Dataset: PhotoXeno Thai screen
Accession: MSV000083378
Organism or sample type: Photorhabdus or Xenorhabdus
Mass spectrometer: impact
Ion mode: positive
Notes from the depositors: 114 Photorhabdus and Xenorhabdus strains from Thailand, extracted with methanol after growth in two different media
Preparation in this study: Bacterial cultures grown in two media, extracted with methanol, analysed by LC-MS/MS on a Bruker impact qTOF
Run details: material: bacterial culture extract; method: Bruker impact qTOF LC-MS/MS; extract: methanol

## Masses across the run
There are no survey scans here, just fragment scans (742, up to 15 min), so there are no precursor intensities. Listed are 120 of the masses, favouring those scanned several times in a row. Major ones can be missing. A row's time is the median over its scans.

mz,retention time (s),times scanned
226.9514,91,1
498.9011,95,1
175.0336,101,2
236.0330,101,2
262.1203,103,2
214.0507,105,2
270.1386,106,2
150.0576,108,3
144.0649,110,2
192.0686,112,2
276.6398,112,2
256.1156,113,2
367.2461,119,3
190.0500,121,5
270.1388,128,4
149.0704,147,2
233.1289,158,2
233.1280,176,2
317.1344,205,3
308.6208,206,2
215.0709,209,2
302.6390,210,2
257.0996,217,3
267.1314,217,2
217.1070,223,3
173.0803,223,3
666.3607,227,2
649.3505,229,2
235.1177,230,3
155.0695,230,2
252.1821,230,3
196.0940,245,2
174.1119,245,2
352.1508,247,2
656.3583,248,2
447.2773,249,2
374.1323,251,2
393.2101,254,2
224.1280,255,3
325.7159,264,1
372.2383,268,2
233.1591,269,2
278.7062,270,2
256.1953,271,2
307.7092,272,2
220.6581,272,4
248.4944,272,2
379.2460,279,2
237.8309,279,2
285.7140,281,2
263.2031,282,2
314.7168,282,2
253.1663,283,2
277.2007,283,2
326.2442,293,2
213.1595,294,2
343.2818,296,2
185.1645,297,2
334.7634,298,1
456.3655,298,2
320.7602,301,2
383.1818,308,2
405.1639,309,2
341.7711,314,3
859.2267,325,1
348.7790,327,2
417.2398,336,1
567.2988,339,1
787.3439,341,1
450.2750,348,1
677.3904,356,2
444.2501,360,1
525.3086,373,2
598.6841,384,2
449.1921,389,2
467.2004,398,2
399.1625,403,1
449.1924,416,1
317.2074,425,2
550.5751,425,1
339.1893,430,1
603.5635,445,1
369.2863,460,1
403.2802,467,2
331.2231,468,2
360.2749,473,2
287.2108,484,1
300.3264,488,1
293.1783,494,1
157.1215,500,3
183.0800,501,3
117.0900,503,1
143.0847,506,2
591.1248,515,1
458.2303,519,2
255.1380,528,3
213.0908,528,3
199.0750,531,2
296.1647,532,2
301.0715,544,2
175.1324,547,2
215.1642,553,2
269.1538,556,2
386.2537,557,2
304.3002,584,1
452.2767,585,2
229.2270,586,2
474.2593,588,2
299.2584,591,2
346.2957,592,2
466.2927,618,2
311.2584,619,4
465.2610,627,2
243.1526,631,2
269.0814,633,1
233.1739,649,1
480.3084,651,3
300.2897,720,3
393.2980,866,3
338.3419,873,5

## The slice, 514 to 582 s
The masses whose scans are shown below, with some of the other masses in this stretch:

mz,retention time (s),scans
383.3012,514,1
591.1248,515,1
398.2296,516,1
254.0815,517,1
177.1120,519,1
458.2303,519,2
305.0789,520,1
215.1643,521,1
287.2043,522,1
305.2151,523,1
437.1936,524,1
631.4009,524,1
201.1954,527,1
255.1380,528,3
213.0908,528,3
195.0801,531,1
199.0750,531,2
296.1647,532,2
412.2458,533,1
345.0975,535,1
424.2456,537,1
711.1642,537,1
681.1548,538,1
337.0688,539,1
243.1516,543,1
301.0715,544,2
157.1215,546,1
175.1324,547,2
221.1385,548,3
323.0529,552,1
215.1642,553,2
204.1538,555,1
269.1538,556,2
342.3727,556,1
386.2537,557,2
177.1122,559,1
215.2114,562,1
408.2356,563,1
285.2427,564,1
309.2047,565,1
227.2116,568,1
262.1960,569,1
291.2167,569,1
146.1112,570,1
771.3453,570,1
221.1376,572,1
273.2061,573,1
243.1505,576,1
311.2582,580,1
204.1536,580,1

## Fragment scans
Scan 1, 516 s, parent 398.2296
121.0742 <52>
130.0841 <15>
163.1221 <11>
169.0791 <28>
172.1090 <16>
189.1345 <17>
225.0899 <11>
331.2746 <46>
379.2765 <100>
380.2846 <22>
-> Tentative composition C17H37NO7P+. A better scan would help confirm this.

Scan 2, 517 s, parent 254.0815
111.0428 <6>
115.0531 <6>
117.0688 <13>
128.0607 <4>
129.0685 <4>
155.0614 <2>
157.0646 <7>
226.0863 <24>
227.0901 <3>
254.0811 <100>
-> Tentative composition C15H12NO3+. A better scan would help confirm this. Confidence 0.90.

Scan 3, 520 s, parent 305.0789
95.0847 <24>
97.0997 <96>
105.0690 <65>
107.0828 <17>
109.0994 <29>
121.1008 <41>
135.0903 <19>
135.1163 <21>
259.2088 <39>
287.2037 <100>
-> By mass alone: 97.0997 C7H13+.

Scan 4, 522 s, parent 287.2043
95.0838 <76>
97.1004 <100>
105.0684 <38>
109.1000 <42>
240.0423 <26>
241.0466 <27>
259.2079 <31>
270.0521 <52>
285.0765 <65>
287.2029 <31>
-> Neutral losses: CO to 259.2079. By mass alone: 97.1004 C7H13+.

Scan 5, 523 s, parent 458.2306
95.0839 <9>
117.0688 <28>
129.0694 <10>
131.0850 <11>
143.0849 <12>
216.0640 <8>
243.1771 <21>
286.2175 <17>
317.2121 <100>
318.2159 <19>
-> C22H37NO7P+; most likely C22H36NO7P as [M+H]+. No structure assigned. Confidence 0.72.
Candidates for C22H36NO7P [M+H]+, with the chance of each:
  NCCOP(=O)(O)OCC(O)COC(=O)CCCCCCCC=CCc1ccccc1 (in silico): 14%
  other: 86%

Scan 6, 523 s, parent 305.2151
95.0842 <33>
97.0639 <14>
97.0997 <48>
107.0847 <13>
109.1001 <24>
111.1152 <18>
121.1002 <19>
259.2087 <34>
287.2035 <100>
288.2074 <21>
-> Candidate ion formulas, none certain: C13H29N4O4+ 0.69. The first would be C13H28N4O4 as [M+H]+. Neutral losses: H2O to 287.2035, CH2O2 to 259.2087. By mass alone: 111.1152 C8H15+, 97.0997 C7H13+.

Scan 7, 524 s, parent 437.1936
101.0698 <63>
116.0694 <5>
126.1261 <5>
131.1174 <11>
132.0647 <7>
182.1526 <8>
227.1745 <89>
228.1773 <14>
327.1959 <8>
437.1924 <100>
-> Tentative composition C24H30NaO6+. This ion alone may not settle the call. Confidence 0.70.

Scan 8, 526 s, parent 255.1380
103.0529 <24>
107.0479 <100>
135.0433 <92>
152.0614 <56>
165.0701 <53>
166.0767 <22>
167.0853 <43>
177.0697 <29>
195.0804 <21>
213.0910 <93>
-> Likely calcium adduct ion: CaC14H24Na+. Confidence 0.52.

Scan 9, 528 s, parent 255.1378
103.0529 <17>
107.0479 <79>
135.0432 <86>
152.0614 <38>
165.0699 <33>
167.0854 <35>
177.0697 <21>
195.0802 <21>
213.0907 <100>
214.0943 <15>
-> Likely calcium adduct ion: CaC14H24Na+. Confidence 0.52.

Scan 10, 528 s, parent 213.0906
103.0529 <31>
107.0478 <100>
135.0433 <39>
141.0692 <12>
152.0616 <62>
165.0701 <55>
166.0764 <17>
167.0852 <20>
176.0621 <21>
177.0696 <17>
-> Ion formula C14H13O2+; adduct and structure open. Confidence 1.00.

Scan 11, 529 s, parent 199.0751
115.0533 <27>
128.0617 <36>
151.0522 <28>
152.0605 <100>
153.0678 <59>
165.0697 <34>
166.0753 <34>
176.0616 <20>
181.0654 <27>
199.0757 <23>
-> Tentative composition C13H11O2+. A better scan would help confirm this. Confidence 0.85.

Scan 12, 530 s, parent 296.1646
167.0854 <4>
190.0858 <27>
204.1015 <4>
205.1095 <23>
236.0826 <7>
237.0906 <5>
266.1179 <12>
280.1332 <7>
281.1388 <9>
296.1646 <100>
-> Likely calcium adduct ion: CaC15H28O3+. A better scan would help confirm this. Confidence 0.68.

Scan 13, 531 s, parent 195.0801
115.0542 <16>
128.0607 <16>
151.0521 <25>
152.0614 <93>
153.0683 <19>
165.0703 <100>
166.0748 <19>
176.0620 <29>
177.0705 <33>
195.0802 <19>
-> Ion formula C14H11O+; adduct and structure open. Confidence 1.00.

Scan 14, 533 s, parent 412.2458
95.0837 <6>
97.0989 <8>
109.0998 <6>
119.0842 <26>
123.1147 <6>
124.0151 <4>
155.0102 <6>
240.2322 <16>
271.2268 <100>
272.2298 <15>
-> A weak lead: LPE 13:0, C18H38NO7P, [M+H]+. Confidence 0.50.

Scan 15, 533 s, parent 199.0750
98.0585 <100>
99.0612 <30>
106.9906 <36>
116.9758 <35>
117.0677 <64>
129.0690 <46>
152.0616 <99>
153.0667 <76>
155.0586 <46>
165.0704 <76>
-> Tentative composition C13H11O2+. Much of the strong signal is not assigned to this ion.

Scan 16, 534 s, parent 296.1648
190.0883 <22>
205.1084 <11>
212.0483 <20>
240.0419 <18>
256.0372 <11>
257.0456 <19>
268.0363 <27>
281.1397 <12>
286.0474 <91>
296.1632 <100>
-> Likely calcium adduct ion: CaC15H28O3+. Confidence 0.71.

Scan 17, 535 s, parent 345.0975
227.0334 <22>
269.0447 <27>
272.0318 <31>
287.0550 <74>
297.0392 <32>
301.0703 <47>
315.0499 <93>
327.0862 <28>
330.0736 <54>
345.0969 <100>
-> C18H17O7+; most likely C18H16O7 as [M+H]+. No structure assigned. Confidence 0.99.

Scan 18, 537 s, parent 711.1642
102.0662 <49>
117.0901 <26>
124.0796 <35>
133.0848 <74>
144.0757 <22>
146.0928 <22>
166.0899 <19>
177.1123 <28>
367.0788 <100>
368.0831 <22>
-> Elutes with scan 17, and the two masses fit one molecule, C18H16O7, as [M+H]+ there and [2M+Na]+ here. That would make the ion C36H32NaO14+.

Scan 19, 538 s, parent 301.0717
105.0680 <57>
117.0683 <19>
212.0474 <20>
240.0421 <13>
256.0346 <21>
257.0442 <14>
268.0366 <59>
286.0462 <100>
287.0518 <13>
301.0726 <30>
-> Tentative composition C16H13O6+. Confidence 0.59.

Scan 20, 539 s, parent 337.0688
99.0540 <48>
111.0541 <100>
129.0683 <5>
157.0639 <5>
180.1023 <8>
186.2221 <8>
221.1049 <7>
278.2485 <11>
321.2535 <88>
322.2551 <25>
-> Tentative composition C17H14NaO6+. This ion alone may not settle the call. Much of the strong signal is not assigned to this ion.

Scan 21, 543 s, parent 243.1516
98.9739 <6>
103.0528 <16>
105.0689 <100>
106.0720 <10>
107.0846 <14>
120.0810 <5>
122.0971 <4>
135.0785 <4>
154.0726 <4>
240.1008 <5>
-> Candidate ion formulas, none certain: C12H23N2OS+ 0.20.

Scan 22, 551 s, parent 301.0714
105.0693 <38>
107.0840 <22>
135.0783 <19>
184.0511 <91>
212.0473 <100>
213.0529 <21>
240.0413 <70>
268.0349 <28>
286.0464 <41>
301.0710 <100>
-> Tentative composition C16H13O6+. Confidence 0.68. Likely class: Anthracenes.

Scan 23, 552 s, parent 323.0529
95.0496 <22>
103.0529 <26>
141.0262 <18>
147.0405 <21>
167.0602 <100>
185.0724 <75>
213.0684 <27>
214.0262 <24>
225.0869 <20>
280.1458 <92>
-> Unknown.

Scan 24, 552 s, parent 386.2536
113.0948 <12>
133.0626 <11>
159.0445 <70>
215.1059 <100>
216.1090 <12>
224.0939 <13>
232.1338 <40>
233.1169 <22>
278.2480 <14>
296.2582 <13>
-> Tentative composition C20H36NO6+. A better scan would help confirm this. Much of the strong signal is not assigned to this ion.

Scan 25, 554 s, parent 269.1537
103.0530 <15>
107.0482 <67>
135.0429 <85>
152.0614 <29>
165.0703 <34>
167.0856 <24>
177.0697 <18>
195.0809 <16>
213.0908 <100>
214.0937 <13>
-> Likely calcium adduct ion: CaC15H26Na+. Confidence 0.51.

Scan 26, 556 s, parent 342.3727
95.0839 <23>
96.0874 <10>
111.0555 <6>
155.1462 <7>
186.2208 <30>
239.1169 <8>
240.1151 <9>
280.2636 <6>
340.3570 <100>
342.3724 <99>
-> Tentative composition C22H48NO+. A better scan would help confirm this.

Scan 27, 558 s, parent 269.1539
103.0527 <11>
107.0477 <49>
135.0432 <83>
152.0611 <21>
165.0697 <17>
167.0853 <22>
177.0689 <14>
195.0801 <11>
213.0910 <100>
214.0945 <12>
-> Likely calcium adduct ion: CaC15H26Na+. Confidence 0.51.

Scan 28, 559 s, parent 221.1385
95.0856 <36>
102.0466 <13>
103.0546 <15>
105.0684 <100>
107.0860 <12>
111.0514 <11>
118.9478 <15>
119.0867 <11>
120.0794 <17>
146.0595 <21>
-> Candidate ion formulas, none certain: C11H17N4O+ 0.13; C10H21O5+ 0.10. By mass alone: 107.0860 C8H11+, 95.0856 C7H11+.

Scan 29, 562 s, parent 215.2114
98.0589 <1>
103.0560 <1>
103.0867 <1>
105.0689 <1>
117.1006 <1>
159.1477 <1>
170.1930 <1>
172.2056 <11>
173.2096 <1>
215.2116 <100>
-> Candidate ion formulas, none certain: C12H27N2O+ 0.73. The first would be C12H26N2O as [M+H]+. Neutral losses: HNCO to 172.2056. By mass alone: 172.2056 C11H26N+, 117.1006 C5H13N2O+, 103.0867 C4H11N2O+.

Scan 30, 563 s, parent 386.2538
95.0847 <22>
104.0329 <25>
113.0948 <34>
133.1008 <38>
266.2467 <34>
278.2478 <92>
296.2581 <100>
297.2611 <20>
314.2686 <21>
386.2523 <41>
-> C20H36NO6+; most likely C20H35NO6 as [M+H]+. No structure assigned. Confidence 0.81.

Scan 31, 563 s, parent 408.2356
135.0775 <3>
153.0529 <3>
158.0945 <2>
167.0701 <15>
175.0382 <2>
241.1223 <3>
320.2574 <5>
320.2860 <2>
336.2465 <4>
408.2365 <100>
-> C20H35NNaO6+; most likely C20H35NO6 as [M+Na]+. No structure assigned. This ion alone may not settle the call. Confidence 0.74.

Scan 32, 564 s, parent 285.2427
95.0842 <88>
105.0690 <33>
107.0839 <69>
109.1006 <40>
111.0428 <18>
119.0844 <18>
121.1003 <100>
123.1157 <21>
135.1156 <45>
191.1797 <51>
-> Candidate ion formulas, none certain: C17H33O3+ 0.52.

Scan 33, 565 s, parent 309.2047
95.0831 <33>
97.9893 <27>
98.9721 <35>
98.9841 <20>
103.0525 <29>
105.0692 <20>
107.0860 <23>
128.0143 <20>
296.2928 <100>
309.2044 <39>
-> By mass alone: 107.0860 C8H11+.

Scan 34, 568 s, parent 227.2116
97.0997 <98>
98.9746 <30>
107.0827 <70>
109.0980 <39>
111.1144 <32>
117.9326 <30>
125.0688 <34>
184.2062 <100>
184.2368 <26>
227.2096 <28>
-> Neutral losses: HNCO to 184.2062. By mass alone: 111.1144 C8H15+, 97.0997 C7H13+.

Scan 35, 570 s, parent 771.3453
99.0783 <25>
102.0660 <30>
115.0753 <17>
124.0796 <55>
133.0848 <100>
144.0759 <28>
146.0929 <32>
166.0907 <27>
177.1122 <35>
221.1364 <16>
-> C44H47N6O7+; most likely C44H46N6O7 as [M+H]+. No structure assigned. A better scan would help confirm this. Confidence 0.73.

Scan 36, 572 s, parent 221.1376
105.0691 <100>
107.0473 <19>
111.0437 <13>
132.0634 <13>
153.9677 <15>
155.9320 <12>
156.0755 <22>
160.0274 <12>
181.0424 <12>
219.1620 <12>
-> Candidate ion formulas, none certain: C10H21O5+ 0.19.

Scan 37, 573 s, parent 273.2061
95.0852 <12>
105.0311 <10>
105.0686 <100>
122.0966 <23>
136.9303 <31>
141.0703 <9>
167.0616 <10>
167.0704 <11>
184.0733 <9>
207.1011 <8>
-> C15H29O4+; most likely C15H28O4 as [M+H]+. No structure assigned. A better scan would help confirm this. Confidence 0.72.

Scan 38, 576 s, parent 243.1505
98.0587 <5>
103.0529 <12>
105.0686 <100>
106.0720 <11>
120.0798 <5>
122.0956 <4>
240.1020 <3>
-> Candidate ion formulas, none certain: C12H23N2OS+ 0.39.

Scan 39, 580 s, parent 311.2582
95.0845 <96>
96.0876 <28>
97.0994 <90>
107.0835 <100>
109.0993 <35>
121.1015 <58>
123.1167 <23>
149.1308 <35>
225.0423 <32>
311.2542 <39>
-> Ion formula C19H35O3+; adduct and structure open. Possibly formed in the source. Confidence 0.95.

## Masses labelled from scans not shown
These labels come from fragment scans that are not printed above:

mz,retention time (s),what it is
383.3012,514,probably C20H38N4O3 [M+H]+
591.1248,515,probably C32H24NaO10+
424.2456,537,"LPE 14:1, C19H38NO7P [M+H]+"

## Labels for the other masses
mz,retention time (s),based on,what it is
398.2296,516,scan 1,tentatively C17H37NO7P+
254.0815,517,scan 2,tentatively C15H12NO3+
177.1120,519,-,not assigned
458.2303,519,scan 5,probably C22H36NO7P [M+H]+
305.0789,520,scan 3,not assigned
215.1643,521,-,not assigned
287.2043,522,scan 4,not assigned
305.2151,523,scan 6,not assigned
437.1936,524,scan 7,tentatively C24H30NaO6+
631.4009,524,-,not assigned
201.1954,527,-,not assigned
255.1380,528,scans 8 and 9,probably a calcium adduct ion
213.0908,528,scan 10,C14H13O2+
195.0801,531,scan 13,C14H11O+
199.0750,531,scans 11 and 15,tentatively C13H11O2+
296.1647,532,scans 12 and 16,probably a calcium adduct ion
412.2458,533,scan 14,"tentatively LPE 13:0, C18H38NO7P [M+H]+, often an added standard"
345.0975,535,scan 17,probably C18H16O7 [M+H]+
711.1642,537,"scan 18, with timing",probably [2M+Na]+ of the molecule that gives 345.0975 (C18H16O7)
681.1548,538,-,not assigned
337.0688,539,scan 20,tentatively C17H14NaO6+ (the spectrum may be mixed)
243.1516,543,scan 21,not assigned
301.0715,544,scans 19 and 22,tentatively C16H13O6+
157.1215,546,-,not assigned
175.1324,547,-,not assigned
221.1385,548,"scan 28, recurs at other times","not assigned (perhaps background, or a peak's tail)"
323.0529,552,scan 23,not assigned
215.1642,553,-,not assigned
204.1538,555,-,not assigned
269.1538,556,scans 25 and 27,probably a calcium adduct ion
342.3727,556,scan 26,tentatively C22H48NO+
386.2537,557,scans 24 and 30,probably C20H35NO6 [M+H]+
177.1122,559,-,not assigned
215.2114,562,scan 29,not assigned
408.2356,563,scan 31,probably C20H35NO6 [M+Na]+
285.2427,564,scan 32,not assigned
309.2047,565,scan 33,not assigned
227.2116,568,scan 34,not assigned
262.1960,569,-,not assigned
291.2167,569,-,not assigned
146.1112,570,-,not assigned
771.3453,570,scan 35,probably C44H46N6O7 [M+H]+
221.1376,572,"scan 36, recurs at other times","not assigned (perhaps background, or a peak's tail)"
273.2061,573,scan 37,probably C15H28O4 [M+H]+
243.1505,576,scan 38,not assigned
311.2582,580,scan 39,probably C19H35O3+
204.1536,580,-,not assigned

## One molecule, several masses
- At 535 s, 2 masses probably come from one molecule, C18H16O7: 345.0975 [M+H]+ and 711.1642 [2M+Na]+.